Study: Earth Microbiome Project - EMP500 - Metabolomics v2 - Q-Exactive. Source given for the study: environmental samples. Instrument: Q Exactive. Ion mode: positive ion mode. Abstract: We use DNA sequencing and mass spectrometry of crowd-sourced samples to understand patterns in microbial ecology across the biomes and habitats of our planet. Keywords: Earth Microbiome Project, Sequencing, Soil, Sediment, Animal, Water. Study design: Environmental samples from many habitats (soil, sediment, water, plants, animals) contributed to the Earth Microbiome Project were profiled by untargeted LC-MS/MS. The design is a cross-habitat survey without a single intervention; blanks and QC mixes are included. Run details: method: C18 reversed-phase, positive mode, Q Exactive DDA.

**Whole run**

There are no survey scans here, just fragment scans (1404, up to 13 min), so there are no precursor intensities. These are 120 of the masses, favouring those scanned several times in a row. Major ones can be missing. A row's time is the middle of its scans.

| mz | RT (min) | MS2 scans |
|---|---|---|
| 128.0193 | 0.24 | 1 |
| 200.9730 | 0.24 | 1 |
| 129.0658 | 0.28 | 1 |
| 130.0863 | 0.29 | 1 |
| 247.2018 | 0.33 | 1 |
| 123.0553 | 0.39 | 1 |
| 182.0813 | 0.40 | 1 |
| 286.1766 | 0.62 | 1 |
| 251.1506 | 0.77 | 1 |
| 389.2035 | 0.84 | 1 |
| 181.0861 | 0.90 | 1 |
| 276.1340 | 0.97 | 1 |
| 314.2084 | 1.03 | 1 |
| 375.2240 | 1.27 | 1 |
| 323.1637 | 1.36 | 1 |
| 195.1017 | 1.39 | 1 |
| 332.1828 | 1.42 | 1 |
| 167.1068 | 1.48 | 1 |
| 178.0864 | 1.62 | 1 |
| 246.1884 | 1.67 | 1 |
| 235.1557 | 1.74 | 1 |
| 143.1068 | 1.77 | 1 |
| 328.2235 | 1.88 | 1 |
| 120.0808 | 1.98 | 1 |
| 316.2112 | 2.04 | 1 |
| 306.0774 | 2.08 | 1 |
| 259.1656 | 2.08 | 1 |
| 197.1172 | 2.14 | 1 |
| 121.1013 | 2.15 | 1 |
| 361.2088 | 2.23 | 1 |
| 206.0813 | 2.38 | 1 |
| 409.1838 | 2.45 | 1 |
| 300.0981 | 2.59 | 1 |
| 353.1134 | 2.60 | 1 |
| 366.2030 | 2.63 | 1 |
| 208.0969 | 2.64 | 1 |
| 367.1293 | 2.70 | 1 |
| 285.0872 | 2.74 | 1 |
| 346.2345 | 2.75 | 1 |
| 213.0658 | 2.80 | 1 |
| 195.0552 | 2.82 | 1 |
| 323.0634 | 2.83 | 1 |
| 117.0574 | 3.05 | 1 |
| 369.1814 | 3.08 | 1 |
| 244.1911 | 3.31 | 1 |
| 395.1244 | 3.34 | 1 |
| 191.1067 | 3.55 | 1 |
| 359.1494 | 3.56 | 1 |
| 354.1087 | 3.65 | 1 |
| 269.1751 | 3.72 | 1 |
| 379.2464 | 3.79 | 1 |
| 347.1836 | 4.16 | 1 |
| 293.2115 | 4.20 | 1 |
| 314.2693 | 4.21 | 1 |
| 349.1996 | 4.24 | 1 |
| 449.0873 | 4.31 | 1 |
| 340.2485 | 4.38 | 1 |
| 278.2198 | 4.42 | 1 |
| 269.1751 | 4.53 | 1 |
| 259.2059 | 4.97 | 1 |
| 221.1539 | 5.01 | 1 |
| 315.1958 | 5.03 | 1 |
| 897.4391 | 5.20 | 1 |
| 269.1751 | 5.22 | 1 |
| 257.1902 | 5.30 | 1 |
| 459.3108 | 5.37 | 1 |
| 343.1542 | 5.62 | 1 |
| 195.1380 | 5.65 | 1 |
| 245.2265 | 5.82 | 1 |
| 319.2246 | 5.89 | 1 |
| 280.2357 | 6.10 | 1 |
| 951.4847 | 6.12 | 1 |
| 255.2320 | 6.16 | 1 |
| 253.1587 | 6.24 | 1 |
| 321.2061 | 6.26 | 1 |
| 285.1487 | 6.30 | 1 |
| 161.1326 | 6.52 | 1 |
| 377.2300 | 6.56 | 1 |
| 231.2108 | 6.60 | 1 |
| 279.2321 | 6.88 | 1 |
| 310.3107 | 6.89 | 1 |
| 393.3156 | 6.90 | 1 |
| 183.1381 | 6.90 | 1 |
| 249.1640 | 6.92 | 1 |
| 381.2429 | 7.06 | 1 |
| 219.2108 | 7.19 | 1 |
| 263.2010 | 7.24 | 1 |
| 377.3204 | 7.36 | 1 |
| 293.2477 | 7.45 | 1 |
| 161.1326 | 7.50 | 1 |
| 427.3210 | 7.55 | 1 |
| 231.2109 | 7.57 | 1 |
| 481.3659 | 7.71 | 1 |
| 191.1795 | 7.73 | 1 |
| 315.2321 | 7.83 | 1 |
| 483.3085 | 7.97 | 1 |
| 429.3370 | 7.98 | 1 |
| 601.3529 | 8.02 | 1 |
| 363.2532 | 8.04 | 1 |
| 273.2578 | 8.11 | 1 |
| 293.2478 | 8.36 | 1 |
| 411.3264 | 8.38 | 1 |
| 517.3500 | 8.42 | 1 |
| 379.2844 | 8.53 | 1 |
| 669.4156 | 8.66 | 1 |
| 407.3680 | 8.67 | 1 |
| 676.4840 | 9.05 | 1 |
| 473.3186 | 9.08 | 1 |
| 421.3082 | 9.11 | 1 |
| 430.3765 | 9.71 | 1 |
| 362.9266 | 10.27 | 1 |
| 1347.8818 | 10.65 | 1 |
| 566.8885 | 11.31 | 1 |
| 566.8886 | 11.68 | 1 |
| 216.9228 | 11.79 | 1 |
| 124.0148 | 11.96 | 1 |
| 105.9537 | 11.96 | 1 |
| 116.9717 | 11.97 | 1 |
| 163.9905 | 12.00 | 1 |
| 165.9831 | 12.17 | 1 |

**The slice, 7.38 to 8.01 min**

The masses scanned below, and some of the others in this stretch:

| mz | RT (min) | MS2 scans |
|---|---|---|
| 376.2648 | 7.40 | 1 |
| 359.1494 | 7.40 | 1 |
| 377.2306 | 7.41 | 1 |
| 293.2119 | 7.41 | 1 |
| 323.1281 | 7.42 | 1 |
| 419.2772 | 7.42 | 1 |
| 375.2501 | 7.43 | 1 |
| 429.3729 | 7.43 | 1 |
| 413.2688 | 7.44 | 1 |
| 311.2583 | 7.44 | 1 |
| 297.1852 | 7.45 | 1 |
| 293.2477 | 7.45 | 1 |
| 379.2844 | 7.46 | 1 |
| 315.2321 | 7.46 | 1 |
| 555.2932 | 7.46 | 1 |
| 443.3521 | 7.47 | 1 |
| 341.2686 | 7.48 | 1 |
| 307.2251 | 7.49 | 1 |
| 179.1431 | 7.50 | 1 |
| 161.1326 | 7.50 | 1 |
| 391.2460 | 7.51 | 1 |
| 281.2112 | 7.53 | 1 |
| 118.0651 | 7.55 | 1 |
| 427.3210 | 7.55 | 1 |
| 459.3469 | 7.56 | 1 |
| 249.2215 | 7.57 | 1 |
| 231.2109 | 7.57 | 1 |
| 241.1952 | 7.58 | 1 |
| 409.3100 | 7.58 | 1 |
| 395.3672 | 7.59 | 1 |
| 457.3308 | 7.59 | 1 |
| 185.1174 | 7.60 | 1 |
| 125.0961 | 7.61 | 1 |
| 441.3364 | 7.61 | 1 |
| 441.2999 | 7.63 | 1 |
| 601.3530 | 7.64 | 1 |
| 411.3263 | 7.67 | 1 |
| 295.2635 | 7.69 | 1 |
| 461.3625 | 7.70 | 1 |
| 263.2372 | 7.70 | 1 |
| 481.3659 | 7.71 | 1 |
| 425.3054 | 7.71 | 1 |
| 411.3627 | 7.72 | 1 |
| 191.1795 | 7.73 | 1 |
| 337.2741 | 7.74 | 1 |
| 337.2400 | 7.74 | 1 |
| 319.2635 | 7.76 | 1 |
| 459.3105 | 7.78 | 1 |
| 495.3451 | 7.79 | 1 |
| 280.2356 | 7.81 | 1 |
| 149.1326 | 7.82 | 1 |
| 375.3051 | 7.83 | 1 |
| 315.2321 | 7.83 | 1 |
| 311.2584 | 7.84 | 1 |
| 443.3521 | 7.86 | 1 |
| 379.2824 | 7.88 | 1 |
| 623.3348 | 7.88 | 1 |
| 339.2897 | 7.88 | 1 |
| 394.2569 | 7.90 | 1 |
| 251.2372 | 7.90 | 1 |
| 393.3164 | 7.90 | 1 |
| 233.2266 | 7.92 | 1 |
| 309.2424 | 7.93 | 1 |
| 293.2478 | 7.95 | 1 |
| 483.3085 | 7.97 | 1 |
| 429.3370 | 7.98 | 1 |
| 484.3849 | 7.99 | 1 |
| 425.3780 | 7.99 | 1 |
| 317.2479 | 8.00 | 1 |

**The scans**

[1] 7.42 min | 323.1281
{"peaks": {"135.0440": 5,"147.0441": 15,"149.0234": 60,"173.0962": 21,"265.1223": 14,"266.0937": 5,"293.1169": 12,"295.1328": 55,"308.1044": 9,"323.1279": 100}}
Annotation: Composition C20H19O4+; not identified further.
Peak assignments:
- 135.0440 C8H7O2+
- 147.0441 C9H7O2+
- 149.0234 C8H5O3+
- 173.0962 C12H13O+
- 265.1223 C18H17O2+ loss of C2H2O2
- 293.1169 C19H17O3+ loss of CH2O
- 295.1328 C19H19O3+ loss of CO
- 308.1044 C19H16O4+•
- 323.1279 C20H19O4+ (precursor)

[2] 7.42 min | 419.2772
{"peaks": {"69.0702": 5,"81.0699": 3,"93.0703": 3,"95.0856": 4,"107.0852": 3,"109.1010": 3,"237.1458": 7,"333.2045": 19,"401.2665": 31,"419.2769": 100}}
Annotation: Ion C23H40NaO5+, likely [M+Na]+ of C23H40O5; structure open.
Structure candidates for C23H40O5 [M+Na]+, most likely first:
- 0.06 CCCCC(O)C(C)(C)C=CC1C(O)CC(=O)C1CCCCCCC(=O)OC
- 0.03 CCC=C(C)CC(C)C(=O)C(C)C1(O)OC(C(C)C(=O)CC)C(C)C(O)C1C
- 0.03 CCCCC(C)(O)CC=CC1CCC(=O)C1CCCCCCC(=O)C(O)OC
- 0.88 something else
Peak assignments:
- 69.0702 C5H9+
- 81.0699 C6H9+
- 93.0703 C7H9+
- 95.0856 C7H11+
- 107.0852 C8H11+
- 109.1010 C8H13+
- 237.1458 C12H22NaO3+
- 333.2045 C18H30NaO4+ loss of C5H10O
- 401.2665 C23H38NaO4+ loss of H2O
- 419.2769 C23H40NaO5+ (precursor)

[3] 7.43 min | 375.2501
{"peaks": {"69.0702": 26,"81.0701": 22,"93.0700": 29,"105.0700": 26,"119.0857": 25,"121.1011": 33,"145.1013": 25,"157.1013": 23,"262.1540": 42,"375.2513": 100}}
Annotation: Ion C21H36NaO4+, likely [M+Na]+ of C21H36O4; structure open.
Peak assignments:
- 69.0702 C5H9+
- 81.0701 C6H9+
- 93.0700 C7H9+
- 105.0700 C8H9+
- 119.0857 C9H11+
- 145.1013 C11H13+
- 157.1013 C12H13+
- 375.2513 C21H36NaO4+ (precursor)

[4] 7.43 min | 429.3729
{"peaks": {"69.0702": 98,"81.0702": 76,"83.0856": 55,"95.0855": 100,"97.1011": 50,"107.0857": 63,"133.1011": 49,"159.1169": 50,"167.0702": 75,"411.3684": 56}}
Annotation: Tentatively CCC(CCC(C)C1CCC2C3C(=O)C=C4CC(O)CCC4(C)C3CCC12C)C(C)C or a related isomer (C29H48O2, [M+H]+). Class: Steroids and steroid derivatives.
Structure candidates for C29H48O2 [M+H]+, most likely first:
- 0.27 CCC(CCC(C)C1CCC2C3C(=O)C=C4CC(O)CCC4(C)C3CCC12C)C(C)C
- 0.08 Stigmastane-3,6-dione, CCC(CCC(C)C1CCC2C3CC(=O)C4CC(=O)CCC4(C)C3CCC12C)C(C)C
- 0.04 CCC(CCC(C)C1CCC2C3C(C=O)=C4CC(O)CCC4(C)C3CCC12C)C(C)C
- 0.03 CCC(CCC(C)C1CCC2C3C(=O)C(=O)C4CCCCC4(C)C3CCC12C)C(C)C
- 0.58 something else
Peak assignments:
- 69.0702 C5H9+
- 81.0702 C6H9+
- 83.0856 C6H11+
- 95.0855 C7H11+
- 97.1011 C7H13+
- 107.0857 C8H11+
- 159.1169 C12H15+

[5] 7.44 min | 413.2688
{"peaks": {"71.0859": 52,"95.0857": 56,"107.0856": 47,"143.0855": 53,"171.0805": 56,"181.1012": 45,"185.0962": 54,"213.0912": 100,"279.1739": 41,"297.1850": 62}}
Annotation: Tentative composition C26H37O4+.
Peak assignments:
- 71.0859 C5H11+
- 95.0857 C7H11+
- 107.0856 C8H11+
- 143.0855 C11H11+
- 171.0805 C12H11O+
- 181.1012 C14H13+
- 185.0962 C13H13O+
- 213.0912 C14H13O2+
- 279.1739 C20H23O+
- 297.1850 C20H25O2+

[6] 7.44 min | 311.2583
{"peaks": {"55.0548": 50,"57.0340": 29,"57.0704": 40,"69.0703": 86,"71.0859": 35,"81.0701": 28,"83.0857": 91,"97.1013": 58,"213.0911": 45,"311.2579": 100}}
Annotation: Ion C19H35O3+, likely [M+H-H2O]+ of C19H36O4; structure open. Class: Glycerolipids.
Peak assignments:
- 55.0548 C4H7+
- 57.0340 C3H5O+
- 57.0704 C4H9+
- 69.0703 C5H9+
- 71.0859 C5H11+
- 81.0701 C6H9+
- 83.0857 C6H11+
- 97.1013 C7H13+
- 311.2579 C19H35O3+ (precursor)

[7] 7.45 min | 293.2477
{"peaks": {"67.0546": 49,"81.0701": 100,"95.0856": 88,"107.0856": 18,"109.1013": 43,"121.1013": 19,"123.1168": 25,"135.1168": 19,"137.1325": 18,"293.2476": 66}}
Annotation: Appears at about the same time as scan 6, and the two masses fit one molecule, C19H36O4, as [M+H-H2O]+ there and [M+H-2H2O]+ here. Going by this scan only: A weak lead: FA 18:3 methyl ester, C19H32O2, [M+H]+.
Peak assignments:
- 67.0546 C5H7+
- 81.0701 C6H9+
- 95.0856 C7H11+
- 107.0856 C8H11+
- 109.1013 C8H13+
- 123.1168 C9H15+
- 135.1168 C10H15+
- 137.1325 C10H17+
- 293.2476 C19H33O2+ (precursor)

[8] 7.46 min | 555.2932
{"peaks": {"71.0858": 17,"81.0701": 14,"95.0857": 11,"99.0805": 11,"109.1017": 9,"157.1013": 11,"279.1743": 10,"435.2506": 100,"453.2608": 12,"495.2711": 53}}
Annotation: Ion C30H44NaO8+, likely [M+Na]+ of C30H44O8; structure open.
Peak assignments:
- 71.0858 C5H11+
- 81.0701 C6H9+
- 95.0857 C7H11+
- 99.0805 C6H11O+
- 109.1017 C8H13+
- 157.1013 C12H13+
- 279.1743 C20H23O+
- 435.2506 C26H36NaO4+
- 453.2608 C26H38NaO5+
- 495.2711 C28H40NaO6+ loss of C2H4O2

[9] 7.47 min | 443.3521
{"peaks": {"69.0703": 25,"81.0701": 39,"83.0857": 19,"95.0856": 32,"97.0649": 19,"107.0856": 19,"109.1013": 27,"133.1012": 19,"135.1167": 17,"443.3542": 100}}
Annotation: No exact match. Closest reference: Panaxatriol, CC1(C)CCCC(C)(C2CCC3(C)C2C(O)CC2C4(C)CCC(O)C(C)(C)C4C(O)CC23C)O1 ([M+H-H2O]+ 459.3833), shifted by -16.0313 (-CH4). That gives C29H47O3+. The formula is firmer than the structure.
Peak assignments:
- 69.0703 C5H9+
- 81.0701 C6H9+
- 83.0857 C6H11+
- 95.0856 C7H11+
- 107.0856 C8H11+
- 109.1013 C8H13+
- 135.1167 C10H15+
- 443.3542 C29H47O3+ (precursor)

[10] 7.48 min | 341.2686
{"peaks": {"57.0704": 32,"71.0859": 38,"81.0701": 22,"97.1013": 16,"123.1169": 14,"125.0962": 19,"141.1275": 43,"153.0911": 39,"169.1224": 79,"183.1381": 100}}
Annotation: Ion C20H37O4+, likely [M+H]+ of C20H36O4; structure open.
Peak assignments:
- 57.0704 C4H9+
- 71.0859 C5H11+
- 81.0701 C6H9+
- 97.1013 C7H13+
- 123.1169 C9H15+
- 125.0962 C8H13O+
- 141.1275 C9H17O+
- 153.0911 C9H13O2+
- 169.1224 C10H17O2+
- 183.1381 C11H19O2+

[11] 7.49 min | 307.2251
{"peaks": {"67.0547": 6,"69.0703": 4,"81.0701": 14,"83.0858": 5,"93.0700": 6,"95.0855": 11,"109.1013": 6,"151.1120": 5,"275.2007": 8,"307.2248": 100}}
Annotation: Composition C17H32NaO3+; not identified further. This ion alone may not settle the call.
Peak assignments:
- 67.0547 C5H7+
- 69.0703 C5H9+
- 81.0701 C6H9+
- 83.0858 C6H11+
- 93.0700 C7H9+
- 95.0855 C7H11+
- 109.1013 C8H13+
- 151.1120 C10H15O+
- 307.2248 C17H32NaO3+ (precursor)

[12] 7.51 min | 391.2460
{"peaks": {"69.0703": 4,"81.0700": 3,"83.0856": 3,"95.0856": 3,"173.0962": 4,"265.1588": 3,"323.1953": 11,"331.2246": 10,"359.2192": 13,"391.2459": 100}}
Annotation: Tentative composition C21H36NaO5+.
Peak assignments:
- 69.0703 C5H9+
- 81.0700 C6H9+
- 83.0856 C6H11+
- 95.0856 C7H11+
- 173.0962 C12H13O+
- 331.2246 C19H32NaO3+ loss of C2H4O2
- 359.2192 C20H32NaO4+ loss of CH4O
- 391.2459 C21H36NaO5+ (precursor)

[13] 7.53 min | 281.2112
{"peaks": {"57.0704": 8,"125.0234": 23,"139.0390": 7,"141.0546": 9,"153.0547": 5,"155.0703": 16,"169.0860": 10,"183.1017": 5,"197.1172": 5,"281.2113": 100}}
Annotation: Ion C17H29O3+, likely [M+H]+ of C17H28O3; structure open.
Structure candidates for C17H28O3 [M+H]+, most likely first:
- 0.12 CCCCCCCCCCCCc1c(O)ccoc1=O (in silico)
- 0.88 something else
Peak assignments:
- 57.0704 C4H9+
- 125.0234 C6H5O3+
- 139.0390 C7H7O3+
- 141.0546 C7H9O3+
- 153.0547 C8H9O3+
- 155.0703 C8H11O3+
- 169.0860 C9H13O3+
- 183.1017 C10H15O3+ loss of C7H14
- 197.1172 C11H17O3+ loss of C6H12
- 281.2113 C17H29O3+ (precursor)

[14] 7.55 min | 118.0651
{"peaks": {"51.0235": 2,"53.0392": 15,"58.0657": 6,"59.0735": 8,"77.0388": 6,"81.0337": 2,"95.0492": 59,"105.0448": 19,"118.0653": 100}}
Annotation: Tentative composition C8H8N+.

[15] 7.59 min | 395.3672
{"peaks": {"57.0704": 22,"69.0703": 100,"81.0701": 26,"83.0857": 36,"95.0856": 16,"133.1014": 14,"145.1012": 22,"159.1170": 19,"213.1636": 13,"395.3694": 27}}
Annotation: Ion C29H47+, likely [M+H-2H2O]+ of C29H50O2; structure open.
Peak assignments:
- 57.0704 C4H9+
- 69.0703 C5H9+
- 81.0701 C6H9+
- 83.0857 C6H11+
- 95.0856 C7H11+
- 145.1012 C11H13+
- 159.1170 C12H15+
- 213.1636 C16H21+
- 395.3694 C29H47+ (precursor)

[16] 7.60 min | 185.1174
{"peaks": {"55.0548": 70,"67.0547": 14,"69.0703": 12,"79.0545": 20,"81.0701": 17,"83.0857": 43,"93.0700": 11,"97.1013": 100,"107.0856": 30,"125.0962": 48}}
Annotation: Composition C10H17O3+; not identified further.
Peak assignments:
- 55.0548 C4H7+
- 67.0547 C5H7+
- 69.0703 C5H9+
- 79.0545 C6H7+
- 81.0701 C6H9+
- 83.0857 C6H11+
- 93.0700 C7H9+ loss of C3H8O3
- 97.1013 C7H13+ loss of C3H4O3
- 107.0856 C8H11+ loss of C2H6O3
- 125.0962 C8H13O+ loss of C2H4O2

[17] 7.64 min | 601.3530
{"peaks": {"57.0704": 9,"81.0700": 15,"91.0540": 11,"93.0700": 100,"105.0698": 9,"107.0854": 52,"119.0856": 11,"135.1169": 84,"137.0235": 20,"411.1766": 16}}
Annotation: Tentative composition C38H49O6+.
Peak assignments:
- 57.0704 C4H9+
- 81.0700 C6H9+
- 91.0540 C7H7+
- 93.0700 C7H9+
- 105.0698 C8H9+
- 107.0854 C8H11+
- 119.0856 C9H11+
- 135.1169 C10H15+
- 137.0235 C7H5O3+

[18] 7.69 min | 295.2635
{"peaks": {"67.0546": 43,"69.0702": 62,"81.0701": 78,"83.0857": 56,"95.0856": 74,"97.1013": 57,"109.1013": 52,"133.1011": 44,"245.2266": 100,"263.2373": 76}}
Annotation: A weak lead: FA 18:1;O methyl ester, C19H36O3, [M+H-H2O]+.
Peak assignments:
- 67.0546 C5H7+
- 69.0702 C5H9+
- 81.0701 C6H9+
- 83.0857 C6H11+
- 95.0856 C7H11+
- 97.1013 C7H13+
- 109.1013 C8H13+
- 245.2266 C18H29+
- 263.2373 C18H31O+ loss of CH4O

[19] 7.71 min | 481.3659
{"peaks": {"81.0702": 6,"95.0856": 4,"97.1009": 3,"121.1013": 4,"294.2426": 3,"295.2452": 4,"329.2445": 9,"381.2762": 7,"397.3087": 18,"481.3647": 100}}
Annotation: By mass alone: 97.1009 C7H13+, 95.0856 C7H11+, 81.0702 C6H9+. Candidate ion formulas, none certain: C30H50NaO3+, score 0.18. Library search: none.

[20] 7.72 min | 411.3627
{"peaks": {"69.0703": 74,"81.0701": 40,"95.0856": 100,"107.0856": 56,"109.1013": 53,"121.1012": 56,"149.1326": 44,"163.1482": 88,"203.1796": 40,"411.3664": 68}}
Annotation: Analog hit: Katonic acid methyl ester | COC(=O)C1(C)CCC2(C)CCC3(C)C(=CCC4C5(C)CCC(O)C(C)(C)C5CCC43C)C2C1 | [M+H-H2O]+ | delta -42.0106 | -C2H2O. Ion formula C29H47O+.
Peak assignments:
- 69.0703 C5H9+
- 81.0701 C6H9+
- 95.0856 C7H11+
- 107.0856 C8H11+
- 109.1013 C8H13+
- 149.1326 C11H17+
- 163.1482 C12H19+
- 203.1796 C15H23+
- 411.3664 C29H47O+ (precursor)

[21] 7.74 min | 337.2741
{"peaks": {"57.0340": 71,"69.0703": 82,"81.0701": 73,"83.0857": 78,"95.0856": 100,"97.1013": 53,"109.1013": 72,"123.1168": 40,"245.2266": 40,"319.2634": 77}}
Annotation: A weak lead: MG 18:2, C21H38O4, [M+H-H2O]+.
Peak assignments:
- 57.0340 C3H5O+
- 69.0703 C5H9+
- 81.0701 C6H9+
- 83.0857 C6H11+
- 95.0856 C7H11+
- 97.1013 C7H13+
- 109.1013 C8H13+
- 123.1168 C9H15+
- 245.2266 C18H29+ loss of C3H8O3
- 319.2634 C21H35O2+ loss of H2O

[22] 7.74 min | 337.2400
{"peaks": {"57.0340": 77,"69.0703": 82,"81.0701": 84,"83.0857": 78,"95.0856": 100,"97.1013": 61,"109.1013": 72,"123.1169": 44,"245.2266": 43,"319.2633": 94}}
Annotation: By mass alone: 123.1169 C9H15+, 109.1013 C8H13+, 97.1013 C7H13+, 95.0856 C7H11+, 83.0857 C6H11+, 81.0701 C6H9+, 69.0703 C5H9+. No confident formula. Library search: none.

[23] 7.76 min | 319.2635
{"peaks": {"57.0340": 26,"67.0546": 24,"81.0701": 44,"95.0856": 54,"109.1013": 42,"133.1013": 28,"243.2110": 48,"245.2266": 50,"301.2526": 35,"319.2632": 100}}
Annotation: Composition C21H35O2+; not identified further.
Peak assignments:
- 57.0340 C3H5O+
- 67.0546 C5H7+
- 81.0701 C6H9+
- 95.0856 C7H11+
- 109.1013 C8H13+
- 243.2110 C18H27+ loss of C3H8O2
- 245.2266 C18H29+ loss of C3H6O2
- 301.2526 C21H33O+ loss of H2O
- 319.2632 C21H35O2+ (precursor)

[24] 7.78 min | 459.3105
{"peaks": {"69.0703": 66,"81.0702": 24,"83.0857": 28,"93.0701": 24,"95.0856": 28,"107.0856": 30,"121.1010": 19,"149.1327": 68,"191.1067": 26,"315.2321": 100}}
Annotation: Tentatively Chaxine B, CC(C)C(C)C=CC(C)C1CCC2C(=CC(=O)OC3(C)CCC(O)CC3=O)C(=O)CCC21C or a related isomer (C28H42O5, [M+H]+). Class: Prenol lipids.
Structure candidates for C28H42O5 [M+H]+, most likely first:
- 0.41 Chaxine B, CC(C)C(C)C=CC(C)C1CCC2C(=CC(=O)OC3(C)CCC(O)CC3=O)C(=O)CCC21C
- 0.16 CC(C)C(C)C=CC(C)C1CCC2C(=CC(=O)OC3CCC(C)(O)C(=O)C3)C(=O)CCC21C
- 0.43 something else
Peak assignments:
- 69.0703 C5H9+
- 81.0702 C6H9+
- 83.0857 C6H11+
- 93.0701 C7H9+
- 95.0856 C7H11+
- 107.0856 C8H11+
- 149.1327 C11H17+
- 191.1067 C12H15O2+
- 315.2321 C21H31O2+

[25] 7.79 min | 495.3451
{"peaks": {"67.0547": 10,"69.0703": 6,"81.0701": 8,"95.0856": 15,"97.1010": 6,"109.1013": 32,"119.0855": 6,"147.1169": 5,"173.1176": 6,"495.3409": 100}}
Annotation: Candidate ion formulas, none certain: C25H52O7P+, score 0.63; C30H48NaO4+, score 0.10. Top candidate: [M+H]+ of C25H51O7P. If C25H52O7P+: peaks explained: 173.1176 C9H17O3+, 147.1169 C11H15+, 119.0855 C9H11+, 109.1013 C8H13+, 97.1010 C7H13+, 95.0856 C7H11+, 81.0701 C6H9+, 69.0703 C5H9+, 67.0547 C5H7+. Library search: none.

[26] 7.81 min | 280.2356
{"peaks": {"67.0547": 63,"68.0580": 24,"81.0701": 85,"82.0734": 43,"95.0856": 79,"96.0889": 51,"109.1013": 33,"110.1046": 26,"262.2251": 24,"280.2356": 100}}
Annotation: Composition C18H31O2+; not identified further. What was isolated is the M+1 isotope of that ion.

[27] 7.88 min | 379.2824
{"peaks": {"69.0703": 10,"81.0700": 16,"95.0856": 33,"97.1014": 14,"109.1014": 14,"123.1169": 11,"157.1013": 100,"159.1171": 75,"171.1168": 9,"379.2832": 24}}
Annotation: Probably MG 18:1, C21H40O4, as [M+Na]+. This ion alone may not settle the call.
Peak assignments:
- 69.0703 C5H9+
- 81.0700 C6H9+
- 95.0856 C7H11+
- 97.1014 C7H13+
- 109.1014 C8H13+
- 123.1169 C9H15+
- 157.1013 C12H13+
- 159.1171 C12H15+
- 171.1168 C13H15+
- 379.2832 C21H40NaO4+ (precursor)

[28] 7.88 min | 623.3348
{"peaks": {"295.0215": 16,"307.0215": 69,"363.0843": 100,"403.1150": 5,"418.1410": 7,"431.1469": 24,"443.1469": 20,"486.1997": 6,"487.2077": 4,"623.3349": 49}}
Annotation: Ion C38H48NaO6+, likely [M+Na]+ of C38H48O6; structure open.
Structure candidates for C38H48O6 [M+Na]+, most likely first:
- 0.15 CC(C)=CCCC1(C)C(CC=C(C)C)CC2(CC=C(C)C)C(=O)c3c(oc4c(O)c(O)ccc4c3=O)C1(CC=C(C)C)C2=O
- 0.09 C=C(C)C(CC=C(C)C)CC12CC(CC=C(C)C)C(C)(C)C(CC=C(C)C)(C1=O)c1oc3cc(O)c(O)cc3c(=O)c1C2=O
- 0.76 something else
Peak assignments:
- 295.0215 C14H8NaO6+
- 307.0215 C15H8NaO6+
- 363.0843 C19H16NaO6+
- 403.1150 C22H20NaO6+
- 431.1469 C24H24NaO6+
- 443.1469 C25H24NaO6+
- 623.3349 C38H48NaO6+ (precursor)

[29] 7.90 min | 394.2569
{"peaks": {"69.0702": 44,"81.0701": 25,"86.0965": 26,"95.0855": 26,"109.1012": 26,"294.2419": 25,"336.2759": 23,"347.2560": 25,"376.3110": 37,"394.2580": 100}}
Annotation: By mass alone: 109.1012 C8H13+, 95.0855 C7H11+, 86.0965 C5H12N+, 81.0701 C6H9+, 69.0702 C5H9+. No confident formula. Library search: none.

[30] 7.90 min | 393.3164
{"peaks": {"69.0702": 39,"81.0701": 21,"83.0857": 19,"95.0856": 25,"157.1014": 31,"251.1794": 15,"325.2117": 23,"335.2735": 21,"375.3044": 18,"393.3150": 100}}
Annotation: Tentative composition C28H41O+.
Peak assignments:
- 69.0702 C5H9+
- 81.0701 C6H9+
- 83.0857 C6H11+
- 95.0856 C7H11+
- 157.1014 C12H13+
- 251.1794 C19H23+
- 335.2735 C25H35+ loss of C3H6O
- 375.3044 C28H39+ loss of H2O
- 393.3150 C28H41O+ (precursor)

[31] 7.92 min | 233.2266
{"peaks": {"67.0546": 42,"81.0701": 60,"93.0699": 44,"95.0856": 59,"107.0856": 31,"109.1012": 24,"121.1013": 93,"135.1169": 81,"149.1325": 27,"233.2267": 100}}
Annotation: Composition C17H29+; not identified further.
Peak assignments:
- 67.0546 C5H7+
- 81.0701 C6H9+
- 93.0699 C7H9+
- 95.0856 C7H11+
- 107.0856 C8H11+
- 109.1012 C8H13+
- 135.1169 C10H15+ loss of C7H14
- 149.1325 C11H17+ loss of C6H12
- 233.2267 C17H29+ (precursor)

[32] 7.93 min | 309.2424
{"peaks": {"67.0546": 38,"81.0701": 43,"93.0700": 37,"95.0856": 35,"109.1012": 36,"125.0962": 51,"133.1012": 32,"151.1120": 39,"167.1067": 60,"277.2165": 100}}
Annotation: Probably FA 18:3;O methyl ester, C19H32O3, as [M+H]+.
Peak assignments:
- 67.0546 C5H7+
- 81.0701 C6H9+
- 93.0700 C7H9+
- 95.0856 C7H11+
- 109.1012 C8H13+
- 125.0962 C8H13O+
- 151.1120 C10H15O+
- 167.1067 C10H15O2+
- 277.2165 C18H29O2+ loss of CH4O

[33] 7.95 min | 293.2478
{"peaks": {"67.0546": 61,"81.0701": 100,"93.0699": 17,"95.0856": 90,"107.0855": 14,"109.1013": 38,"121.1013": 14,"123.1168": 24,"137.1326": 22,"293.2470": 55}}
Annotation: A weak lead: FA 18:3 methyl ester, C19H32O2, [M+H]+.
Peak assignments:
- 67.0546 C5H7+
- 81.0701 C6H9+
- 93.0699 C7H9+
- 95.0856 C7H11+
- 107.0855 C8H11+
- 109.1013 C8H13+
- 123.1168 C9H15+
- 137.1326 C10H17+
- 293.2470 C19H33O2+ (precursor)

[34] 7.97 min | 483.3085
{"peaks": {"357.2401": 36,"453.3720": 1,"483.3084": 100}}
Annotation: Tentative composition C28H44NaO5+.
Peak assignments:
- 357.2401 C21H34NaO3+
- 483.3084 C28H44NaO5+ (precursor)

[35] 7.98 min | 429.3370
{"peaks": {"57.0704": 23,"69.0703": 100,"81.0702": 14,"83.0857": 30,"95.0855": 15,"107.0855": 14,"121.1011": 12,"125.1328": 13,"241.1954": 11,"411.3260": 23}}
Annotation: Tentative: Ergosterol peroxide (C28H44O3, [M+H]+), CC(C)C(C)C=CC(C)C1CCC2C1(C)CCC1C23C=CC2(CC(O)CCC12C)OO3, or a close isomer.
Peak assignments:
- 57.0704 C4H9+
- 69.0703 C5H9+
- 81.0702 C6H9+
- 83.0857 C6H11+
- 95.0855 C7H11+
- 107.0855 C8H11+
- 125.1328 C9H17+
- 241.1954 C18H25+
- 411.3260 C28H43O2+ loss of H2O

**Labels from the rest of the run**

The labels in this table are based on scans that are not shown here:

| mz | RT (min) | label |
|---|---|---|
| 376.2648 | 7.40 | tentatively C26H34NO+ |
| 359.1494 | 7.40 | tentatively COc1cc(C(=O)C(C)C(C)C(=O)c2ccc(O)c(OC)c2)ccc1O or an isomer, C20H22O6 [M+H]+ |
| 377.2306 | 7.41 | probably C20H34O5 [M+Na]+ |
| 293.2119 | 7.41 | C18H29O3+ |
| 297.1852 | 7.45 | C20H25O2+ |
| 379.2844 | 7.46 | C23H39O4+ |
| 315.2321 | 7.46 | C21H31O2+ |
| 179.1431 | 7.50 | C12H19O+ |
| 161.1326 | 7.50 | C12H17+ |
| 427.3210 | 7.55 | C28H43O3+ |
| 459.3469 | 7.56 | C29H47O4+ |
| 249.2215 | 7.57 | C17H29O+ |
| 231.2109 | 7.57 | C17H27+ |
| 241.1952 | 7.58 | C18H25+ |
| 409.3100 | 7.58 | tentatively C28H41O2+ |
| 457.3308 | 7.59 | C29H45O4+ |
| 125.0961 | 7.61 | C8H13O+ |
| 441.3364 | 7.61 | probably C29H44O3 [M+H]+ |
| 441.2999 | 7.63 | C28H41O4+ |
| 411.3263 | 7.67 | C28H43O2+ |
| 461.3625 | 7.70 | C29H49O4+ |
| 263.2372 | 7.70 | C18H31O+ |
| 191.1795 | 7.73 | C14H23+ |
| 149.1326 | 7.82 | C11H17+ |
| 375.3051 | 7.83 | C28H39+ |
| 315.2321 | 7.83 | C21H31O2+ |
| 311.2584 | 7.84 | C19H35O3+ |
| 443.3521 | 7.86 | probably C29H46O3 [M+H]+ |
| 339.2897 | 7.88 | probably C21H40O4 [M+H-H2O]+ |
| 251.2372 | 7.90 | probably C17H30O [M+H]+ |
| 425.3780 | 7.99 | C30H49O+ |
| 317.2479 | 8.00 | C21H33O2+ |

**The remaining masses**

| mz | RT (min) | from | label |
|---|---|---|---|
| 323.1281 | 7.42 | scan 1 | C20H19O4+ |
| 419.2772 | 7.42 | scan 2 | probably C23H40O5 [M+Na]+ |
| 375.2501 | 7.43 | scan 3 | probably C21H36O4 [M+Na]+ |
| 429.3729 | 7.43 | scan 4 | tentatively CCC(CCC(C)C1CCC2C3C(=O)C=C4CC(O)CCC4(C)C3CCC12C)C(C)C or an isomer, C29H48O2 [M+H]+ |
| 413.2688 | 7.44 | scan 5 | tentatively C26H37O4+ |
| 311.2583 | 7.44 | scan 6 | probably C19H36O4 [M+H-H2O]+ |
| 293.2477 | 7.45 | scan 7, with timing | tentatively FA 18:3 methyl ester, C19H32O2 [M+H]+, though it may just be [M+H-2H2O]+ of the molecule that gives 311.2583 (C19H36O4) |
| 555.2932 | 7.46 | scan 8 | probably C30H44O8 [M+Na]+ |
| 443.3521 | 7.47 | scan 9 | C29H47O3+ |
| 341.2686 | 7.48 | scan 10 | probably C20H36O4 [M+H]+ |
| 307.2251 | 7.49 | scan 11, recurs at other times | probably C17H32NaO3+ (perhaps background, or a peak's tail) |
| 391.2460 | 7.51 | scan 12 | tentatively C21H36NaO5+ |
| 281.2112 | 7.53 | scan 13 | probably C17H28O3 [M+H]+ |
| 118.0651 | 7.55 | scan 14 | tentatively C8H8N+ |
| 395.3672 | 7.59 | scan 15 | probably C29H50O2 [M+H-2H2O]+ |
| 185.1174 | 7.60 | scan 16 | C10H17O3+ |
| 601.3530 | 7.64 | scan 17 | tentatively C38H49O6+ |
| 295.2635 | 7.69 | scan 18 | tentatively FA 18:1;O methyl ester, C19H36O3 [M+H-H2O]+ |
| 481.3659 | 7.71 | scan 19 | not assigned |
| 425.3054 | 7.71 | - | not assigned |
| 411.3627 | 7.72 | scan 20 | C29H47O+ |
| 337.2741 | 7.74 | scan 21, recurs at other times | tentatively MG 18:2, C21H38O4 [M+H-H2O]+ (perhaps background, or a peak's tail) |
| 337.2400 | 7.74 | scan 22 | not assigned |
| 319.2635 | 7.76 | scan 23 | C21H35O2+ |
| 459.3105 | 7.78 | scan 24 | tentatively Chaxine B or an isomer, C28H42O5 [M+H]+ |
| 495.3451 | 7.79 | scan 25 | not assigned |
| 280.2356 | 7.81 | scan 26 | perhaps an isotope peak of C18H31O2+ |
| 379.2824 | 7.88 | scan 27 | likely MG 18:1, C21H40O4 [M+Na]+ |
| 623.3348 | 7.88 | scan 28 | probably C38H48O6 [M+Na]+ |
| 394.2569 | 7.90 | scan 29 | not assigned |
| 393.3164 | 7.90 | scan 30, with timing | probably [M+H-2H2O]+ of the molecule that gives 429.3370 (tentatively Ergosterol peroxide or an isomer) |
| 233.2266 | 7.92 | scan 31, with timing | probably [M+H-H2O]+ of the molecule that gives 251.2372 (C17H30O) |
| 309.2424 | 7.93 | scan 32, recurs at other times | likely FA 18:3;O methyl ester, C19H32O3 [M+H]+ (perhaps background, or a peak's tail) |
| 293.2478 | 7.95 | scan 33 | tentatively FA 18:3 methyl ester, C19H32O2 [M+H]+ |
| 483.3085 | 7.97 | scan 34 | tentatively C28H44NaO5+ |
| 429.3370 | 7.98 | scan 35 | tentatively Ergosterol peroxide or an isomer, C28H44O3 [M+H]+ |
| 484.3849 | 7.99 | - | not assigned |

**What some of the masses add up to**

- At 7.90 min, 2 masses probably come from one molecule, C17H30O: 251.2372 [M+H]+ and 233.2266 [M+H-H2O]+.
- At 7.98 min, 2 masses probably come from one molecule, tentatively Ergosterol peroxide or an isomer (C28H44O3): 429.3370 [M+H]+ and 393.3164 [M+H-2H2O]+.